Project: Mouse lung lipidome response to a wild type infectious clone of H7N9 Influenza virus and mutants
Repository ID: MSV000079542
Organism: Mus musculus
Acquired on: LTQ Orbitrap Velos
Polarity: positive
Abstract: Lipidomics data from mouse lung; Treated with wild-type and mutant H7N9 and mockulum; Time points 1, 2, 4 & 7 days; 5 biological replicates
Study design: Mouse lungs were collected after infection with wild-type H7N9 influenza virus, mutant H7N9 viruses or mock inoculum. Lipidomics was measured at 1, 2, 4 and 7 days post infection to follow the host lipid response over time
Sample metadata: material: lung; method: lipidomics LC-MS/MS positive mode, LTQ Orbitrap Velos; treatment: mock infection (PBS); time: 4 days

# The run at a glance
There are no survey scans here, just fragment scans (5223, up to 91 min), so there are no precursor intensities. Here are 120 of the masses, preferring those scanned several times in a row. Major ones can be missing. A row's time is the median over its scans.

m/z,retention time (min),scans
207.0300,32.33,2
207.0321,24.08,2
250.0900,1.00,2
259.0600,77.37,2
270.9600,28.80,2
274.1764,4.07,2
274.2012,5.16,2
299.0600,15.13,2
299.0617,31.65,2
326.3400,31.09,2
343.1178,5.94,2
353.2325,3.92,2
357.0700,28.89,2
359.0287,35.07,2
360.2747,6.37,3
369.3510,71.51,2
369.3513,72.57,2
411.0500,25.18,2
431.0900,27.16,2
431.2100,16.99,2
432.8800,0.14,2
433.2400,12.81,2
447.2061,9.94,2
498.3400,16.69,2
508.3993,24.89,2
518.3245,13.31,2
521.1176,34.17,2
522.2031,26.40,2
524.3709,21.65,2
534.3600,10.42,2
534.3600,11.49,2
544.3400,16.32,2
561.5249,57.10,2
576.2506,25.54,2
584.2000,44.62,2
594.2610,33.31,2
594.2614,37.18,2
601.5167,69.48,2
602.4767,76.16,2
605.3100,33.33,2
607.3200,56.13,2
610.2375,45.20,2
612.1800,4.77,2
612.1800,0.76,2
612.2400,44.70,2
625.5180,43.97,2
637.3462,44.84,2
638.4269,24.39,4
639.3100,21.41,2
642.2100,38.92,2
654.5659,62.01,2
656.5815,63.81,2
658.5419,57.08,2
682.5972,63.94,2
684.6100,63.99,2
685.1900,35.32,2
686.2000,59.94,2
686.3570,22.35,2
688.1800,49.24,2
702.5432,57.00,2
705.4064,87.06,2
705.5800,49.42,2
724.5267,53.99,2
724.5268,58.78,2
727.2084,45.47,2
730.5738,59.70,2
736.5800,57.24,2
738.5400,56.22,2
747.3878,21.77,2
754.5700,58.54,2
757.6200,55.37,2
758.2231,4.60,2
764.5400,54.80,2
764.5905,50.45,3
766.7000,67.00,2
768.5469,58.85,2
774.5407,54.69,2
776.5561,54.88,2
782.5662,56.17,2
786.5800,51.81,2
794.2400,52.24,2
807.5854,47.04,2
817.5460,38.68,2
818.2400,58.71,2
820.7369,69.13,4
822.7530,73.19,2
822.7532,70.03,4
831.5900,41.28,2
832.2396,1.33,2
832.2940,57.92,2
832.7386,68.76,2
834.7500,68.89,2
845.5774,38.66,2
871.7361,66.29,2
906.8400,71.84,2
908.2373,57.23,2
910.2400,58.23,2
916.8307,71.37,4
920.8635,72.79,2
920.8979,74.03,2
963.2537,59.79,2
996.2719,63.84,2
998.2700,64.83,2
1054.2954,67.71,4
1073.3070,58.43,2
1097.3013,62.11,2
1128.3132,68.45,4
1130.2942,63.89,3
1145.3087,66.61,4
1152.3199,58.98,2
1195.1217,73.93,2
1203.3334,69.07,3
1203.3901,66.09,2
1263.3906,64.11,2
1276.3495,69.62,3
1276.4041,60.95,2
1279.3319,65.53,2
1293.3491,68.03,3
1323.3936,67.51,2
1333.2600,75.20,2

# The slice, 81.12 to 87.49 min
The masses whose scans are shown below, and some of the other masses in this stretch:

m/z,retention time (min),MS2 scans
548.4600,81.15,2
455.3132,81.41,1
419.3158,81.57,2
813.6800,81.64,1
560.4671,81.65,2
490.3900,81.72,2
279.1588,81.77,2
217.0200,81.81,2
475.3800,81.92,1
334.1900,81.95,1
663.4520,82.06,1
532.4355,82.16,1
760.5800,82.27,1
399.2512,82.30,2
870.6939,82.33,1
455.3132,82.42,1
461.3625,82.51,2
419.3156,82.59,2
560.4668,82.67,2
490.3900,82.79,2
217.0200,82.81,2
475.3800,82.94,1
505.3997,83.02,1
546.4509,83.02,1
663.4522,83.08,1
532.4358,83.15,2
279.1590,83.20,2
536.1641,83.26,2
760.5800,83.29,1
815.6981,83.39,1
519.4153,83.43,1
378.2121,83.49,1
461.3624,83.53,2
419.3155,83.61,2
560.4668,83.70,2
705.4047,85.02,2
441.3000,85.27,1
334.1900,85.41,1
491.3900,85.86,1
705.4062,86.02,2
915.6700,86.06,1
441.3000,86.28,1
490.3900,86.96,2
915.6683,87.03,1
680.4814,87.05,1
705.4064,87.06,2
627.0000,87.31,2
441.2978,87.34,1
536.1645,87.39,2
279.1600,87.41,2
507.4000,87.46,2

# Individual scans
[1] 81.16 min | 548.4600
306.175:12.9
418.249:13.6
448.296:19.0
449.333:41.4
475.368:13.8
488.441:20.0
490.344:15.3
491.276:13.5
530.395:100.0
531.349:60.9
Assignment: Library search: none. No formula scored well. Mass differences fit C2H4O2 to 488.441.

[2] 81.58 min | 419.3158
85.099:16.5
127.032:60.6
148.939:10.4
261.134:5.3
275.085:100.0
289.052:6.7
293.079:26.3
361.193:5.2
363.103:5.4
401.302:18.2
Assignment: Tentative composition C26H43O4+. This scan alone may not settle the call. Much of the strong signal is not assigned to this ion.

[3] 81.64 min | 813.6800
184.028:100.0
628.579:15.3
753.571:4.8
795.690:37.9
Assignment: Tentative composition C47H94N2O6P+.

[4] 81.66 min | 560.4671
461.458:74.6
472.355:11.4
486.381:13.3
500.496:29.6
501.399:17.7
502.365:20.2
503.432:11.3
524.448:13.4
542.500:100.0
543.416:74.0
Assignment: Tentative composition C35H62NO4+. This scan alone may not settle the call.

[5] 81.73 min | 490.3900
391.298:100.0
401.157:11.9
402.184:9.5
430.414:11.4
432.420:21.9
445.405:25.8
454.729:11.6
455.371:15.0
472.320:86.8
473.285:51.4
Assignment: Tentative composition C30H52NO4+. This scan alone may not settle the call.

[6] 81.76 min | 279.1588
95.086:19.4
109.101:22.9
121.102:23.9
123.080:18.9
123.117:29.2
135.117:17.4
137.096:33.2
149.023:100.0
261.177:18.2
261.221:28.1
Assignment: Ion C16H23O4+, likely [M+H]+ of C16H22O4; structure open. Class: Benzene and substituted derivatives.
Possible structures for C16H22O4 [M+H]+ (probability): 20% Dibutyl phthalate, CCCCOC(=O)c1ccccc1C(=O)OCCCC; 4% Diisobutyl phthalate, CC(C)COC(=O)c1ccccc1C(=O)OCC(C)C; 76% none of these
Peak assignments: 95.086: C7H11+ (C9H12O4 lost); 109.101: C8H13+ (C8H10O4 lost); 121.102: C9H13+ (C7H10O4 lost); 123.080: C8H11O+ (C8H12O3 lost); 123.117: C9H15+ (C7H8O4 lost); 135.117: C10H15+ (C6H8O4 lost); 137.096: C9H13O+ (C7H10O3 lost); 149.023: C8H5O3+ (C8H18O lost)

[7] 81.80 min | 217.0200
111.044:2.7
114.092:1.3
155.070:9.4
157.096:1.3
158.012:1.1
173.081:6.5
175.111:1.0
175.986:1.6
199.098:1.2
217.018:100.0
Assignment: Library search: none. No formula scored well.

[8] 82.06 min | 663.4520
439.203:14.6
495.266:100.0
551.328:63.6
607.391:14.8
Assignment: Likely Tris(2,4-di-tert-butylphenyl)phosphate, CC(C)(C)c1ccc(OP(=O)(Oc2ccc(C(C)(C)C)cc2C(C)(C)C)Oc2ccc(C(C)(C)C)cc2C(C)(C)C)c(C(C)(C)C)c1 (C42H63O4P, [M+H]+). Class: Organic phosphoric acids and derivatives.
Possible structures for C42H63O4P [M+H]+ (probability): 80% Tris(2,4-di-tert-butylphenyl)phosphate, CC(C)(C)c1ccc(OP(=O)(Oc2ccc(C(C)(C)C)cc2C(C)(C)C)Oc2ccc(C(C)(C)C)cc2C(C)(C)C)c(C(C)(C)C)c1; 4% tris(3,5-ditert-butylphenyl) phosphate, CC(C)(C)c1cc(OP(=O)(Oc2cc(C(C)(C)C)cc(C(C)(C)C)c2)Oc2cc(C(C)(C)C)cc(C(C)(C)C)c2)cc(C(C)(C)C)c1; 16% none of these
Peak assignments: 439.203: C26H32O4P+; 495.266: C30H40O4P+ (C12H24 lost); 551.328: C34H48O4P+ (C8H16 lost); 607.391: C38H56O4P+ (C4H8 lost)

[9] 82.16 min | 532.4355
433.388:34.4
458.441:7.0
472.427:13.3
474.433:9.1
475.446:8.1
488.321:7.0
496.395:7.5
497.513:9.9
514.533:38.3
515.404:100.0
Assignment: Tentative composition C33H58NO4+.

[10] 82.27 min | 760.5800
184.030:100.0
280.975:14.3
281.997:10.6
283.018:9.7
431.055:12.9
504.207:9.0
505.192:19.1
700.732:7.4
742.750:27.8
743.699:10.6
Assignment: Tentative composition C42H83NO8P+. This scan alone may not settle the call.

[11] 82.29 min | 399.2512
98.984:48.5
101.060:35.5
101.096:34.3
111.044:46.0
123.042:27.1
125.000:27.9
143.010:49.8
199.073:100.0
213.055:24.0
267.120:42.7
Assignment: [M+H]+ of C18H39O7P; probably Tri(butoxyethyl)phosphate, CCCCOCCOP(=O)(OCCOCCCC)OCCOCCCC or a near isomer. Class: Organic phosphoric acids and derivatives.
Possible structures for C18H39O7P [M+H]+ (probability): 39% Tri(butoxyethyl)phosphate, CCCCOCCOP(=O)(OCCOCCCC)OCCOCCCC; 61% none of these
Peak assignments: 98.984: H4O4P+; 101.060: C5H9O2+; 101.096: C6H13O+; 111.044: C6H7O2+; 125.000: C2H6O4P+; 143.010: C2H8O5P+; 199.073: C6H16O5P+

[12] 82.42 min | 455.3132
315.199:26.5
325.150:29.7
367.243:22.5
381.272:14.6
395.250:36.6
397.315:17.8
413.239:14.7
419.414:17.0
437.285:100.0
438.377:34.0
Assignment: Tentative composition C27H44NaO4+. This scan alone may not settle the call.

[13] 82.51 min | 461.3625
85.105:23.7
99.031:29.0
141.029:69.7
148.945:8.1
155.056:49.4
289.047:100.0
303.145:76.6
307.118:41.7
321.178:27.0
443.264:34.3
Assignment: The ion is C29H49O4+. This scan alone may not settle the call. Much of the strong signal is not assigned to this ion.

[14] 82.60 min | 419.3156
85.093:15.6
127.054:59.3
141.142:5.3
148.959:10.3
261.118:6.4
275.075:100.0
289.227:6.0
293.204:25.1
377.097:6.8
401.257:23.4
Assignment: Tentative composition C26H43O4+. This scan alone may not settle the call. Much of the strong signal is not assigned to this ion.

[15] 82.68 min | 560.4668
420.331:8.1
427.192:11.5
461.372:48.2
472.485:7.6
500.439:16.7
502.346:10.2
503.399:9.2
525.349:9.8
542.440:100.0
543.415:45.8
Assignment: Tentative composition C35H62NO4+. This scan alone may not settle the call. Much of the strong signal is not assigned to this ion.

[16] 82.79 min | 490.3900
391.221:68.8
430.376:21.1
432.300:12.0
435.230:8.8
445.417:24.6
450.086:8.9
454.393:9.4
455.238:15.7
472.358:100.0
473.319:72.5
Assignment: Tentative composition C30H52NO4+. This scan alone may not settle the call.

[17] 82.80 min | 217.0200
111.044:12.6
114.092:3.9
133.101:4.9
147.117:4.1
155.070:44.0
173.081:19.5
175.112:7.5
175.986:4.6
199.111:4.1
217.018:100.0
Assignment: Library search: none. No formula scored well.

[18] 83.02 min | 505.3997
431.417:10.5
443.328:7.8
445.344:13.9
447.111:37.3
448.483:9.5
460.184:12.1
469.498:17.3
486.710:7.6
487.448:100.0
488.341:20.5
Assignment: Tentative composition C30H53N2O4+. This scan alone may not settle the call. Much of the strong signal is not assigned to this ion.

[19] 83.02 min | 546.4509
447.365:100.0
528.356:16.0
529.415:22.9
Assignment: Tentative composition C34H60NO4+. This scan alone may not settle the call.

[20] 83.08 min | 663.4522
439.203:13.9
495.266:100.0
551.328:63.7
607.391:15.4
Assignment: Likely Tris(2,4-di-tert-butylphenyl)phosphate, CC(C)(C)c1ccc(OP(=O)(Oc2ccc(C(C)(C)C)cc2C(C)(C)C)Oc2ccc(C(C)(C)C)cc2C(C)(C)C)c(C(C)(C)C)c1 (C42H63O4P, [M+H]+). Class: Organic phosphoric acids and derivatives.
Possible structures for C42H63O4P [M+H]+ (probability): 80% Tris(2,4-di-tert-butylphenyl)phosphate, CC(C)(C)c1ccc(OP(=O)(Oc2ccc(C(C)(C)C)cc2C(C)(C)C)Oc2ccc(C(C)(C)C)cc2C(C)(C)C)c(C(C)(C)C)c1; 4% tris(3,5-ditert-butylphenyl) phosphate, CC(C)(C)c1cc(OP(=O)(Oc2cc(C(C)(C)C)cc(C(C)(C)C)c2)Oc2cc(C(C)(C)C)cc(C(C)(C)C)c2)cc(C(C)(C)C)c1; 16% none of these
Peak assignments: 439.203: C26H32O4P+; 495.266: C30H40O4P+ (C12H24 lost); 551.328: C34H48O4P+ (C8H16 lost); 607.391: C38H56O4P+ (C4H8 lost)

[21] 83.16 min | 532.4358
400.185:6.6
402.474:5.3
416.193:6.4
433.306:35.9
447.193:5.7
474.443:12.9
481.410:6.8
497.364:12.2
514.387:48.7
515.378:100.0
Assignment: Tentative composition C33H58NO4+. This scan alone may not settle the call. Much of the strong signal is not assigned to this ion.

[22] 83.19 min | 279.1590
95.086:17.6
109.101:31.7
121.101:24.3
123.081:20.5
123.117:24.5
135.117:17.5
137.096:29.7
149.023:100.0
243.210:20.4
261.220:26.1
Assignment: Ion C16H23O4+, likely [M+H]+ of C16H22O4; structure open. Class: Benzene and substituted derivatives.
Possible structures for C16H22O4 [M+H]+ (probability): 7% Dibutyl phthalate, CCCCOC(=O)c1ccccc1C(=O)OCCCC; 3% Octyl hydrogen phthalate, CCCCCCCCOC(=O)c1ccccc1C(=O)O; 90% none of these
Peak assignments: 95.086: C7H11+ (C9H12O4 lost); 109.101: C8H13+ (C8H10O4 lost); 121.101: C9H13+ (C7H10O4 lost); 123.081: C8H11O+ (C8H12O3 lost); 123.117: C9H15+ (C7H8O4 lost); 135.117: C10H15+ (C6H8O4 lost); 137.096: C9H13O+ (C7H10O3 lost); 149.023: C8H5O3+ (C8H18O lost)

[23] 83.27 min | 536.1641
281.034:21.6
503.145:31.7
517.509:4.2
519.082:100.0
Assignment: Reads as siloxane background ion. This scan alone may not settle the call.

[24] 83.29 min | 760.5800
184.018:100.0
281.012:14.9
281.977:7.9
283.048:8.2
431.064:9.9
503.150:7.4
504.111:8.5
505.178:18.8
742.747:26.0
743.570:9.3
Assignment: Tentative composition C42H83NO8P+. This scan alone may not settle the call. Much of the strong signal is not assigned to this ion.

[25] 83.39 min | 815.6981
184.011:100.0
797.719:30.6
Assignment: Tentative composition C47H96N2O6P+.

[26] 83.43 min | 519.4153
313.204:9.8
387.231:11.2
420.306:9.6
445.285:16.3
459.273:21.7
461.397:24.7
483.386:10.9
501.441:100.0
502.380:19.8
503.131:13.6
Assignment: Tentative composition C31H55N2O4+. This scan alone may not settle the call.

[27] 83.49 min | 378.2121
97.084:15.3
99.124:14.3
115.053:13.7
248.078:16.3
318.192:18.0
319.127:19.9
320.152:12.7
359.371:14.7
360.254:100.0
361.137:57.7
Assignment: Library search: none. No formula scored well. Mass differences fit C2H4O2 to 318.192.

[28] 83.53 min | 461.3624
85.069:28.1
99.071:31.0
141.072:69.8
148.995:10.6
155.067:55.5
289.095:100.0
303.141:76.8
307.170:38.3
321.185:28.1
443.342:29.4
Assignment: The ion is C29H49O4+. This scan alone may not settle the call. Much of the strong signal is not assigned to this ion.

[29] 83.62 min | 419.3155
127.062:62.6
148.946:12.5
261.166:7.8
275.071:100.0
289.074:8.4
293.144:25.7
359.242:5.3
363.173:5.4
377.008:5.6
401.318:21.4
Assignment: Tentative composition C26H43O4+. This scan alone may not settle the call. Much of the strong signal is not assigned to this ion.

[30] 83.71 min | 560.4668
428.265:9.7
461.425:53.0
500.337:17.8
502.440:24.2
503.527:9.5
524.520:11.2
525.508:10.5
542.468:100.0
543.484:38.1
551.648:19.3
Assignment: Tentative composition C35H62NO4+. This scan alone may not settle the call.

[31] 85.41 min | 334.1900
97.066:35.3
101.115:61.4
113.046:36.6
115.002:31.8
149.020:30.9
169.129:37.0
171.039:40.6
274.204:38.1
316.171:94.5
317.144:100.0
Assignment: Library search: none. No formula scored well. Fragments with one fitting formula: 115.002 C4H3O4+, 97.066 C6H9O+.

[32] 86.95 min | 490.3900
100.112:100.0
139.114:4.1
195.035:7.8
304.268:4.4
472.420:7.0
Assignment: Tentative composition C30H52NO4+. This scan alone may not settle the call.
Peak assignments: 100.112: C6H14N+

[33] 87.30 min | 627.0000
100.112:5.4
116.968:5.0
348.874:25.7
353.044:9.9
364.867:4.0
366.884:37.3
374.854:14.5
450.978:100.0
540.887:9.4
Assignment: Reads as inorganic or metal-containing ion.

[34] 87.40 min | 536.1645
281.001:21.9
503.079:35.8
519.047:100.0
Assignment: Reads as siloxane background ion. This scan alone may not settle the call.

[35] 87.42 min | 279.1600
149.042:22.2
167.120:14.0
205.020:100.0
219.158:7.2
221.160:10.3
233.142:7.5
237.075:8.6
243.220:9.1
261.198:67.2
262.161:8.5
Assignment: Tentative composition C16H23O4+. This scan alone may not settle the call. Much of the strong signal is not assigned to this ion.

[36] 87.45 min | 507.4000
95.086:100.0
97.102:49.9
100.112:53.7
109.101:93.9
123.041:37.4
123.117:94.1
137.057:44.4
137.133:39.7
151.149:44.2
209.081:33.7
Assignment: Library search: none. Tentative formulas, best first: C26H55N2O7+ 0.18. Fragments with one fitting formula: 151.149 C11H19+, 137.133 C10H17+, 123.117 C9H15+, 109.101 C8H13+, 100.112 C6H14N+, 97.102 C7H13+, 95.086 C7H11+.

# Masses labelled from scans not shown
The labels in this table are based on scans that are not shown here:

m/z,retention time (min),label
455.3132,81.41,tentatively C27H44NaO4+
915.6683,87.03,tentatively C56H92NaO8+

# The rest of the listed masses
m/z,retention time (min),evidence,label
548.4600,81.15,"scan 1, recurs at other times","unassigned (perhaps background, or a peak's tail)"
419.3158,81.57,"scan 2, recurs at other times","tentatively C26H43O4+ (the spectrum may be mixed) (perhaps background, or a peak's tail)"
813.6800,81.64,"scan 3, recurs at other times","tentatively C47H94N2O6P+ (perhaps background, or a peak's tail)"
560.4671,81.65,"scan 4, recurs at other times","tentatively C35H62NO4+ (perhaps background, or a peak's tail)"
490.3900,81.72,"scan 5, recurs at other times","tentatively C30H52NO4+ (perhaps background, or a peak's tail)"
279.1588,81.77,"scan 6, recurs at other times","probably C16H22O4 [M+H]+ (perhaps background, or a peak's tail)"
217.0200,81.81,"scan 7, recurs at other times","unassigned (perhaps background, or a peak's tail)"
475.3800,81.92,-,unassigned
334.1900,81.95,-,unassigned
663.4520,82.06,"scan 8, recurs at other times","likely Tris(2,4-di-tert-butylphenyl)phosphate, C42H63O4P [M+H]+, usually a lab contaminant (perhaps background, or a peak's tail)"
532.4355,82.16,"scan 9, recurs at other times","tentatively C33H58NO4+ (perhaps background, or a peak's tail)"
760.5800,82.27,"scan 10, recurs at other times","tentatively C42H83NO8P+ (perhaps background, or a peak's tail)"
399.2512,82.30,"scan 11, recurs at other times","likely Tri(butoxyethyl)phosphate or an isomer, C18H39O7P [M+H]+, usually a lab contaminant (perhaps background, or a peak's tail)"
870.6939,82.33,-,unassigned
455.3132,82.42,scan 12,tentatively C27H44NaO4+
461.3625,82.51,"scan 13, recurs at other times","probably C29H49O4+ (the spectrum may be mixed) (perhaps background, or a peak's tail)"
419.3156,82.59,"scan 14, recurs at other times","tentatively C26H43O4+ (the spectrum may be mixed) (perhaps background, or a peak's tail)"
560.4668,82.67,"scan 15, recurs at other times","tentatively C35H62NO4+ (the spectrum may be mixed) (perhaps background, or a peak's tail)"
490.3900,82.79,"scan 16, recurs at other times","tentatively C30H52NO4+ (perhaps background, or a peak's tail)"
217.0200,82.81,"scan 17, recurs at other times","unassigned (perhaps background, or a peak's tail)"
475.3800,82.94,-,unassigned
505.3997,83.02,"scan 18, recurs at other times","tentatively C30H53N2O4+ (the spectrum may be mixed) (perhaps background, or a peak's tail)"
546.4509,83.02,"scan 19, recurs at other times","tentatively C34H60NO4+ (perhaps background, or a peak's tail)"
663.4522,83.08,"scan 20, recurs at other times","likely Tris(2,4-di-tert-butylphenyl)phosphate, C42H63O4P [M+H]+, usually a lab contaminant (perhaps background, or a peak's tail)"
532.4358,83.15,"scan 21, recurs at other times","tentatively C33H58NO4+ (the spectrum may be mixed) (perhaps background, or a peak's tail)"
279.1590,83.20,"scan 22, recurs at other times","probably C16H22O4 [M+H]+ (perhaps background, or a peak's tail)"
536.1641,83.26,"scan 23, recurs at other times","probably a siloxane background ion (perhaps background, or a peak's tail)"
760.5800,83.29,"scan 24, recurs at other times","tentatively C42H83NO8P+ (the spectrum may be mixed) (perhaps background, or a peak's tail)"
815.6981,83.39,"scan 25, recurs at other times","tentatively C47H96N2O6P+ (perhaps background, or a peak's tail)"
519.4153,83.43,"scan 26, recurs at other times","tentatively C31H55N2O4+ (perhaps background, or a peak's tail)"
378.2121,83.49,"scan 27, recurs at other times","unassigned (perhaps background, or a peak's tail)"
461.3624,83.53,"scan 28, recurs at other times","probably C29H49O4+ (the spectrum may be mixed) (perhaps background, or a peak's tail)"
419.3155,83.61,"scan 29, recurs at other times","tentatively C26H43O4+ (the spectrum may be mixed) (perhaps background, or a peak's tail)"
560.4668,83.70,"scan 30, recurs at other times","tentatively C35H62NO4+ (perhaps background, or a peak's tail)"
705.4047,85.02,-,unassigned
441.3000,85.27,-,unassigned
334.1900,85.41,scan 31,unassigned
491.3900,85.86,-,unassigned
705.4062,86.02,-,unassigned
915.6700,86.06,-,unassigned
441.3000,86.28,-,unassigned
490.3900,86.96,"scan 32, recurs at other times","tentatively C30H52NO4+ (perhaps background, or a peak's tail)"
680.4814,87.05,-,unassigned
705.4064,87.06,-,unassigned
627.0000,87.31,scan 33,probably an inorganic or metal-containing ion
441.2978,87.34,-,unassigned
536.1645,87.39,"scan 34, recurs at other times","probably a siloxane background ion (perhaps background, or a peak's tail)"
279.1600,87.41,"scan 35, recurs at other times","tentatively C16H23O4+ (the spectrum may be mixed) (perhaps background, or a peak's tail)"
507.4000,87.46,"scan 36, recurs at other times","unassigned (perhaps background, or a peak's tail)"